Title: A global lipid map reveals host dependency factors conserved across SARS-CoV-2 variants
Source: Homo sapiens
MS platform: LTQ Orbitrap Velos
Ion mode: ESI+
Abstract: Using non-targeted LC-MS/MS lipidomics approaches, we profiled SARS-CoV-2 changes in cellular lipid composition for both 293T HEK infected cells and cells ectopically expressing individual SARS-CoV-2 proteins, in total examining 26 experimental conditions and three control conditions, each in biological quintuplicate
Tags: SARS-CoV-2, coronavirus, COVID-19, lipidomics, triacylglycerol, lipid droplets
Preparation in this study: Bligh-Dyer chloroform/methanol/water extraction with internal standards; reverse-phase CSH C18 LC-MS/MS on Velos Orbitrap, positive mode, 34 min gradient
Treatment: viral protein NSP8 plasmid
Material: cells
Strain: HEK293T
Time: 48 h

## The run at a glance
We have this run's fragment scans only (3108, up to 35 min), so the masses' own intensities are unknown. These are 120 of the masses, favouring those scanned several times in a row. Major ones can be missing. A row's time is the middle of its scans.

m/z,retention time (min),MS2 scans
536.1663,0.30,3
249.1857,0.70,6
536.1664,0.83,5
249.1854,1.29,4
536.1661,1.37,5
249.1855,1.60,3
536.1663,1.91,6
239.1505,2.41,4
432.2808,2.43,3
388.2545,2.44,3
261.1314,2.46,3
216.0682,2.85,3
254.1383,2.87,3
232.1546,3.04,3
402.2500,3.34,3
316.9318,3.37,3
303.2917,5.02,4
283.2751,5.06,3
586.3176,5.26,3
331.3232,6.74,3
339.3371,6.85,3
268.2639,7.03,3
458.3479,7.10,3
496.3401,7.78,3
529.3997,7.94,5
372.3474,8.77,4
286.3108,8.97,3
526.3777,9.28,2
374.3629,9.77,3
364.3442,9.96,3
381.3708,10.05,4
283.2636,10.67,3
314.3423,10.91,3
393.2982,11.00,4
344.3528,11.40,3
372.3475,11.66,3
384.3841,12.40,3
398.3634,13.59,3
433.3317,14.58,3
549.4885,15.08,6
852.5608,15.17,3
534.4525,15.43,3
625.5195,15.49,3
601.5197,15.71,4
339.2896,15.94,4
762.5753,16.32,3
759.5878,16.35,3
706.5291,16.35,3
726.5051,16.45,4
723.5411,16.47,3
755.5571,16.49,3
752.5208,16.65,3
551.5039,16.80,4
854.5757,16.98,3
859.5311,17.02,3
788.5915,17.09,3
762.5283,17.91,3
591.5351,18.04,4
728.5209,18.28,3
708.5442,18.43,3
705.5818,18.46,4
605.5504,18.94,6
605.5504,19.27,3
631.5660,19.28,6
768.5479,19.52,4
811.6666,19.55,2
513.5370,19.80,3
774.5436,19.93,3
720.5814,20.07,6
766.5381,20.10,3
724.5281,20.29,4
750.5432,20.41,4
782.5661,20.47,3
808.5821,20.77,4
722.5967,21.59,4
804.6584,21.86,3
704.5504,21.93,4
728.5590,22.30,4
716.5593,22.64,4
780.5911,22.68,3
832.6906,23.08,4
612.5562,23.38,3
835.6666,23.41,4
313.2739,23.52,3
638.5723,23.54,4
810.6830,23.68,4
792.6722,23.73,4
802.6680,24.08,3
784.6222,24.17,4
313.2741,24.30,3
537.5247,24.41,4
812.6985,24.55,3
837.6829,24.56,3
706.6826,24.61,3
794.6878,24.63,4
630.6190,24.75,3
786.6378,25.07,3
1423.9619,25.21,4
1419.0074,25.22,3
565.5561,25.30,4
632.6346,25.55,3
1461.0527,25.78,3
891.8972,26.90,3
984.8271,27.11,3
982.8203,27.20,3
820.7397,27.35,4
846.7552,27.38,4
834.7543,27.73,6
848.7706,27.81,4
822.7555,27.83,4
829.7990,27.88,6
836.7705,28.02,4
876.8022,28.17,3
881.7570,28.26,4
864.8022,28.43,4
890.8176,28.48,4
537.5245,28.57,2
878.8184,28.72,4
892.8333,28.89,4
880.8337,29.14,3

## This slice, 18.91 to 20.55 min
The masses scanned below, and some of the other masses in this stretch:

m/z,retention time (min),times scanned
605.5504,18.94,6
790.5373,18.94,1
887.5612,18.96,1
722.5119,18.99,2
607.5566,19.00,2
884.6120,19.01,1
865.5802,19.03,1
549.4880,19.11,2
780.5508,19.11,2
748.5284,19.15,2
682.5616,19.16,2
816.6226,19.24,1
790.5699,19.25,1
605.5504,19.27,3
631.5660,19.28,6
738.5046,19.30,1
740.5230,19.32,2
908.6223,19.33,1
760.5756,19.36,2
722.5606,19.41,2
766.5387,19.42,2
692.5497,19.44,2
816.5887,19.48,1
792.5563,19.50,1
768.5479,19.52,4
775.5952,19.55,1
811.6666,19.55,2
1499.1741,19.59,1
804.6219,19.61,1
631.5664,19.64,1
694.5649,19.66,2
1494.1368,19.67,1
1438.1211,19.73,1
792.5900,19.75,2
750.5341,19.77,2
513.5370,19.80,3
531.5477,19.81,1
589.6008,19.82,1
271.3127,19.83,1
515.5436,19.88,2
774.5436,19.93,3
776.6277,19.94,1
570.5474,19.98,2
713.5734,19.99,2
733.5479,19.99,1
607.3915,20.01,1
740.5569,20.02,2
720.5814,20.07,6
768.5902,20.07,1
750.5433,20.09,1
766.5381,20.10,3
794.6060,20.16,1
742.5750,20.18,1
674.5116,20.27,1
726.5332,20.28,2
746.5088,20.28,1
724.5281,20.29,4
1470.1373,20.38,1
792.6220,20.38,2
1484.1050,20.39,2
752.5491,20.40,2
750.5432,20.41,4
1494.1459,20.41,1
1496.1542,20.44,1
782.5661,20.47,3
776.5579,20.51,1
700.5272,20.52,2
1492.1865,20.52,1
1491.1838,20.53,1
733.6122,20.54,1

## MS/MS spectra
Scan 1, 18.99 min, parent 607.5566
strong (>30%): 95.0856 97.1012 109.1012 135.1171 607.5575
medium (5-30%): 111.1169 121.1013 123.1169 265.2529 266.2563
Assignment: Ion formula probably C39H73O4+. The selected precursor is its M+2 isotope peak. (p = 0.50)

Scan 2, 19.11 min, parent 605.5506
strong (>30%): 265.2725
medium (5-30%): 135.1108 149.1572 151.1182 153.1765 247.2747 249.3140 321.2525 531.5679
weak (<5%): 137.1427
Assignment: Ion formula probably C39H73O4+. A better scan would help confirm this. Some main peaks are unassigned, so the spectrum may be mixed.

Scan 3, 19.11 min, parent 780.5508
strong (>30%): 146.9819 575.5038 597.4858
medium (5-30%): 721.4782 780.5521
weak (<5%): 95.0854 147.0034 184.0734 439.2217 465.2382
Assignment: Precursor loses C3H9N to 721.4782. Fragments: 721.4782 C39H71NaO8P+, 146.9819 C2H5NaO4P+. C42H80NNaO8P+; most likely C42H80NO8P as [M+Na]+. No structure assigned. (p = 0.83) Class: Glycerophospholipids.

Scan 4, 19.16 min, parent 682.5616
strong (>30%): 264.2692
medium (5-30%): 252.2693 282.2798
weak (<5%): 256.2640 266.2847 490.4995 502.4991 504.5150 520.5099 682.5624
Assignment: Likely the lipid HexCer 34:1;O2 (C40H77NO8, [M+H-H2O]+). (p = 0.81)

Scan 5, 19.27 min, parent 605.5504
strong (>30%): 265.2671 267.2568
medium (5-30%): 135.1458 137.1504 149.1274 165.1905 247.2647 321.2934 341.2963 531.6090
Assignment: Ion formula probably C39H73O4+. Some main peaks are unassigned, so the spectrum may be mixed.

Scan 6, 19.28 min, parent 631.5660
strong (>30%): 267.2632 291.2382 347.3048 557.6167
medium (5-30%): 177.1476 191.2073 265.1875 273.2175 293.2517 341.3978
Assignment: Ion formula probably C41H75O4+. A better scan would help confirm this. Some main peaks are unassigned, so the spectrum may be mixed.

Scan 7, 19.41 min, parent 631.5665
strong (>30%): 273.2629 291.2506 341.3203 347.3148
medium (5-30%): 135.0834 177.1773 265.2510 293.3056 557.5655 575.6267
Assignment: Precursor loses C2H2O3 to 557.5655. Ion formula probably C41H75O4+.

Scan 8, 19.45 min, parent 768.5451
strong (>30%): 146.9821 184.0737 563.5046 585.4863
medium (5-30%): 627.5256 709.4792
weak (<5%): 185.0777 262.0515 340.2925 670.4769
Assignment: Ion formula C43H77NO8P+; adduct and structure open. (p = 0.94) Class: Glycerophospholipids. The selected precursor is its M+2 isotope peak.

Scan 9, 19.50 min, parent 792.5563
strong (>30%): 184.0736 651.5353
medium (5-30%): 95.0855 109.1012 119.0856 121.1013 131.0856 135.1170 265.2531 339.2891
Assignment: Precursor loses C2H8NO4P to 651.5353. Ion formula probably C45H79NO8P+. A better scan would help confirm this. (p = 0.81)

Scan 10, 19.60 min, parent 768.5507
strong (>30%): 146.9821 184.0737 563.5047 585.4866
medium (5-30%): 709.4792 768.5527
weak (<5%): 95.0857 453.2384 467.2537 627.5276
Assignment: Precursor loses C3H9N to 709.4792. Fragment formulas: 709.4792 C38H71NaO8P+, 563.5047 C36H67O4+, 146.9821 C2H5NaO4P+. C41H80NNaO8P+; most likely C41H80NO8P as [M+Na]+. No structure assigned. (p = 0.74) Class: Glycerophospholipids.

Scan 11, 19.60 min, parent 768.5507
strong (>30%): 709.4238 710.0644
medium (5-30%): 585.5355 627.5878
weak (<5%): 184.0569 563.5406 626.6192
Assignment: Ion formula probably C41H80NNaO8P+. A better scan would help confirm this. Some main peaks are unassigned, so the spectrum may be mixed.

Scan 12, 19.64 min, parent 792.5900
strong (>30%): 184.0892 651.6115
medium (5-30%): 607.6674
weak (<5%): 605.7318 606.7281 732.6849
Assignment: Ion formula probably C46H83NO7P+. A better scan would help confirm this.

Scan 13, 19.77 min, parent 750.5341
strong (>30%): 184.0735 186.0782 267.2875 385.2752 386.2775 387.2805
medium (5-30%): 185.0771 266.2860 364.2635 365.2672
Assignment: No formula scored well. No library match.

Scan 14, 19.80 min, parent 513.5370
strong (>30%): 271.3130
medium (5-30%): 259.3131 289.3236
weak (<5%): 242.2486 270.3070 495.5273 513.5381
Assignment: Reads as inorganic or metal-containing ion. A better scan would help confirm this. (p = 0.78)

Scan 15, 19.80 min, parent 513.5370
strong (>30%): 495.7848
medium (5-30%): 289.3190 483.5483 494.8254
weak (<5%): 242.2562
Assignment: Reads as inorganic or metal-containing ion. (p = 0.80)

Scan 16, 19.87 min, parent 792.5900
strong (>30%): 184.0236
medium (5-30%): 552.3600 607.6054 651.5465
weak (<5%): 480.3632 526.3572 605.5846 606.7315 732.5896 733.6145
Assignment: Ion formula probably C46H83NO7P+.

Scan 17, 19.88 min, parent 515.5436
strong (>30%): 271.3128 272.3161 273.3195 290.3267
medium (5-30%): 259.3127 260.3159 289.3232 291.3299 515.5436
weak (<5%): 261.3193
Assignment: Reads as inorganic or metal-containing ion. A better scan would help confirm this. (p = 0.78)

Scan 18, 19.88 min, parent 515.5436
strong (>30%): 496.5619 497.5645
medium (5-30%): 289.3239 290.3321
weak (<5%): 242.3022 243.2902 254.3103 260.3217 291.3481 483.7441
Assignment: Reads as inorganic or metal-containing ion. (p = 0.80)

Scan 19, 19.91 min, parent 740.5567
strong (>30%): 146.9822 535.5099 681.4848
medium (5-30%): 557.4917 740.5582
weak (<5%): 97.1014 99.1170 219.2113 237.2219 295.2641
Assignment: Precursor loses C3H9N to 681.4848. Assigned product ions: 681.4848 C37H71NaO7P+, 535.5099 C35H67O3+, 146.9822 C2H5NaO4P+. Tentatively the lipid PC O-32:1 (C40H80NO7P, [M+Na]+). (p = 0.55)

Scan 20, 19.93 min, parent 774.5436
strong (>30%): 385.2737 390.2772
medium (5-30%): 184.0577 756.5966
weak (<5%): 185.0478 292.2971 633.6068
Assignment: Assigned product ions: 390.2772 C20H41NO4P+, 385.2737 C25H37O3+. Ion formula probably C45H77NO7P+. (p = 0.85) Class: Glycerophospholipids.

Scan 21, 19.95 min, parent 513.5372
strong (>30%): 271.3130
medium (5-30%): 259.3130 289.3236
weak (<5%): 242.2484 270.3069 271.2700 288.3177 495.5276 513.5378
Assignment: Reads as inorganic or metal-containing ion. A better scan would help confirm this. (p = 0.78)

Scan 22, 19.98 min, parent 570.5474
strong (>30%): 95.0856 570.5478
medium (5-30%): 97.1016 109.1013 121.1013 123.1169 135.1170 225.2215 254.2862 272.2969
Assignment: Fragments with one fitting formula: 135.1170 C10H15+, 123.1169 C9H15+, 121.1013 C9H13+, 109.1013 C8H13+, 95.0856 C7H11+. No formula scored well. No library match.

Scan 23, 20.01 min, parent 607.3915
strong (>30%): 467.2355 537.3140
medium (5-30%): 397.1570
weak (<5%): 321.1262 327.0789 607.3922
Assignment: Peaks explained: 537.3140 C33H46O4P+, 467.2355 C28H36O4P+, 397.1570 C23H26O4P+. C38H56O4P+; most likely C38H55O4P as [M+H]+. No structure assigned. (p = 0.88). Class: Organic phosphoric acids and derivatives.
Candidates for C38H55O4P [M+H]+, with the chance of each:
- CCC(C)(C)c1ccc(OP(=O)(Oc2ccccc2)Oc2ccc(C(C)(C)CC)cc2C(C)(C)CC)c(C(C)(C)CC)c1 (in silico): 0.10
- CCC(C)(C)c1ccc(OP(=O)(Oc2ccc(C(C)(C)CC)cc2)Oc2ccc(C(C)(C)CC)cc2C(C)(C)CC)cc1 (in silico): 0.06
- something else: 0.84

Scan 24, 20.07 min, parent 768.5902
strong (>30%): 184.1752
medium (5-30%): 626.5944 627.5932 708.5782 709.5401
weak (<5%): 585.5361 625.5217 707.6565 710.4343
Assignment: Ion formula probably C44H83NO7P+. Some main peaks are unassigned, so the spectrum may be mixed.

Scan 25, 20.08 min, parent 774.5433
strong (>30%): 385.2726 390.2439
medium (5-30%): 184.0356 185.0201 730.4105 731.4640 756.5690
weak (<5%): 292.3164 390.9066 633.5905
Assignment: Ion formula probably C45H77NO7P+. A better scan would help confirm this. (p = 0.70)

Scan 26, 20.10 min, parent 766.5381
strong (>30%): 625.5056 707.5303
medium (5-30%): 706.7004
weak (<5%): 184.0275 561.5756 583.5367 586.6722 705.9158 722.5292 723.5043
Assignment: Ion formula C43H77NO8P+; adduct and structure open. A better scan would help confirm this.

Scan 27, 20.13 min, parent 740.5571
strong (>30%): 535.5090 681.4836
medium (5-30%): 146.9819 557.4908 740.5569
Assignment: Precursor loses C3H9N to 681.4836. Tentatively the lipid PC O-32:1 (C40H80NO7P, [M+Na]+). (p = 0.55)

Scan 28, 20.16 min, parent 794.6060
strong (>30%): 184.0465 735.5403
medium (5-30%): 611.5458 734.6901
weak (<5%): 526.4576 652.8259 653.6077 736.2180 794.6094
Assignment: Ion formula probably C46H85NO7P+. A better scan would help confirm this.

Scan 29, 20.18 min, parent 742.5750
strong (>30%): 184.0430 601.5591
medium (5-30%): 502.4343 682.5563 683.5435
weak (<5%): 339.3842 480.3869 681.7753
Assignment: Precursor loses C2H4O2 to 682.5563. Ion formula probably C42H81NO7P+.

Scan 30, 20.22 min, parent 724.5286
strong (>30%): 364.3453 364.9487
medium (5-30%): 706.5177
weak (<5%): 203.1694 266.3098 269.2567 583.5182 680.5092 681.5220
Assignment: Precursor loses H2O to 706.5177. Ion formula C41H75NO7P+; adduct and structure open. A better scan would help confirm this. Some main peaks are unassigned, so the spectrum may be mixed.

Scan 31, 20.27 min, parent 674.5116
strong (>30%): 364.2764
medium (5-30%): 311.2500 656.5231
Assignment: Ion formula probably C37H73NO7P+. (p = 0.62)

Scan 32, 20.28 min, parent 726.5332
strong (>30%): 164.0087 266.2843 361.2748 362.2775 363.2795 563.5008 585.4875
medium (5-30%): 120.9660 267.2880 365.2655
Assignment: Ion formula probably C41H75NO7P+. The selected precursor is its M+2 isotope peak.

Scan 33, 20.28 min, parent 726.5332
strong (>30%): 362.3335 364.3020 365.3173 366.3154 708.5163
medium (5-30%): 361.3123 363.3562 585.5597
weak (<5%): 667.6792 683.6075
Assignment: Ion formula probably C41H75NO7P+. The selected precursor is its M+2 isotope peak. (p = 0.74)

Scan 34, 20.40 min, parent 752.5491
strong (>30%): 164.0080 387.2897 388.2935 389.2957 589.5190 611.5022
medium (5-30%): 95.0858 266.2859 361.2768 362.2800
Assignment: Fragments with one fitting formula: 95.0858 C7H11+. No formula scored well. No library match.

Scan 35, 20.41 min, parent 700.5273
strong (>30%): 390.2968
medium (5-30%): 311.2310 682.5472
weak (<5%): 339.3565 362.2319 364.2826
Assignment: Ion formula C39H75NO7P+; adduct and structure open. A better scan would help confirm this.

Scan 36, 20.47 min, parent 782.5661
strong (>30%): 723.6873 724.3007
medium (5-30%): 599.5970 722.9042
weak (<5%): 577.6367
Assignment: Ion formula probably C42H82NNaO8P+. A better scan would help confirm this. Some main peaks are unassigned, so the spectrum may be mixed.

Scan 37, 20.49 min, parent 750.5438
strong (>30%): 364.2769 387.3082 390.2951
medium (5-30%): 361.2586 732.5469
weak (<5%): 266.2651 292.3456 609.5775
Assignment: Ion formula C43H77NO7P+; adduct and structure open. A better scan would help confirm this.

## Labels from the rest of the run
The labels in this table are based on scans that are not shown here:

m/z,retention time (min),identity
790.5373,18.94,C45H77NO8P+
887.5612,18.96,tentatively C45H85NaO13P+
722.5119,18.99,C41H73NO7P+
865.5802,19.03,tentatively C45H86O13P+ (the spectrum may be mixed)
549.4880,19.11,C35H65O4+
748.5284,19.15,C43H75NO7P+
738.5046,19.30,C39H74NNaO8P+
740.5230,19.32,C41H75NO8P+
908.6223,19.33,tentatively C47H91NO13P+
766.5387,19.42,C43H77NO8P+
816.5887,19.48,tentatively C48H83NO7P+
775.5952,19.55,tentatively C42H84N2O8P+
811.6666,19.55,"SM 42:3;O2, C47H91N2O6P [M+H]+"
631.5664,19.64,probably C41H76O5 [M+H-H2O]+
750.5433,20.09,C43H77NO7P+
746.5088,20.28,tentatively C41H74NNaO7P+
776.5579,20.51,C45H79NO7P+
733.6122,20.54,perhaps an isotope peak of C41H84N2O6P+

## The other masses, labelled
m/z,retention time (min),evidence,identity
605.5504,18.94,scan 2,tentatively C39H73O4+ (the spectrum may be mixed)
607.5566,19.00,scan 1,perhaps an isotope peak of C39H73O4+
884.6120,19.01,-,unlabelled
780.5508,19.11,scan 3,probably C42H80NO8P [M+Na]+
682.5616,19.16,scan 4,"likely HexCer 34:1;O2, C40H77NO8 [M+H-H2O]+"
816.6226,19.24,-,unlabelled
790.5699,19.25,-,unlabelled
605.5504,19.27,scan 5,tentatively C39H73O4+ (the spectrum may be mixed)
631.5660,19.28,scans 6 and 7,tentatively C41H75O4+ (the spectrum may be mixed)
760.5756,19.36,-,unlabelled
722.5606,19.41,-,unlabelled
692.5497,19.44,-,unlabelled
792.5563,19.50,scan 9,tentatively C45H79NO8P+
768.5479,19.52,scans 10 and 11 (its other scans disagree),probably C41H80NO8P [M+Na]+
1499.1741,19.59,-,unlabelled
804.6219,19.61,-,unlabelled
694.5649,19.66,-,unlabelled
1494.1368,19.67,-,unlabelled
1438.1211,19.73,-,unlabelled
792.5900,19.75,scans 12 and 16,tentatively C46H83NO7P+
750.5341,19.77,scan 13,unlabelled
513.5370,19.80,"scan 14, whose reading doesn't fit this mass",unlabelled
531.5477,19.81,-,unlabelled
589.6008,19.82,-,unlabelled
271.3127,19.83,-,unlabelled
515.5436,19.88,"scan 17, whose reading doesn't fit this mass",unlabelled
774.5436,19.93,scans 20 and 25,tentatively C45H77NO7P+
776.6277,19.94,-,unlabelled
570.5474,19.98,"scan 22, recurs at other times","unlabelled (perhaps background, or a peak's tail)"
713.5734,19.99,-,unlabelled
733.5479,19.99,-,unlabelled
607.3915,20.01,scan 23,probably C38H55O4P [M+H]+
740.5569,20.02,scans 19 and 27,"tentatively PC O-32:1, C40H80NO7P [M+Na]+"
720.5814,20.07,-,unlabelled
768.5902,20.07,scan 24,tentatively C44H83NO7P+ (the spectrum may be mixed)
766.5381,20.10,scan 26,probably C43H77NO8P+
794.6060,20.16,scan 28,tentatively C46H85NO7P+
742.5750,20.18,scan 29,tentatively C42H81NO7P+
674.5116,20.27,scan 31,tentatively C37H73NO7P+
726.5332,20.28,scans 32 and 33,perhaps an isotope peak of C41H75NO7P+
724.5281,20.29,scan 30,probably C41H75NO7P+ (the spectrum may be mixed)
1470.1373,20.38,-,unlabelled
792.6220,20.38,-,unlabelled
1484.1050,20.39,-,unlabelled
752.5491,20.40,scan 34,unlabelled
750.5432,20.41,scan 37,probably C43H77NO7P+
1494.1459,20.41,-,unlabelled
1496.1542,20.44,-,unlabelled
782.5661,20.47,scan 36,tentatively C42H82NNaO8P+ (the spectrum may be mixed)
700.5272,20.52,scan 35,probably C39H75NO7P+
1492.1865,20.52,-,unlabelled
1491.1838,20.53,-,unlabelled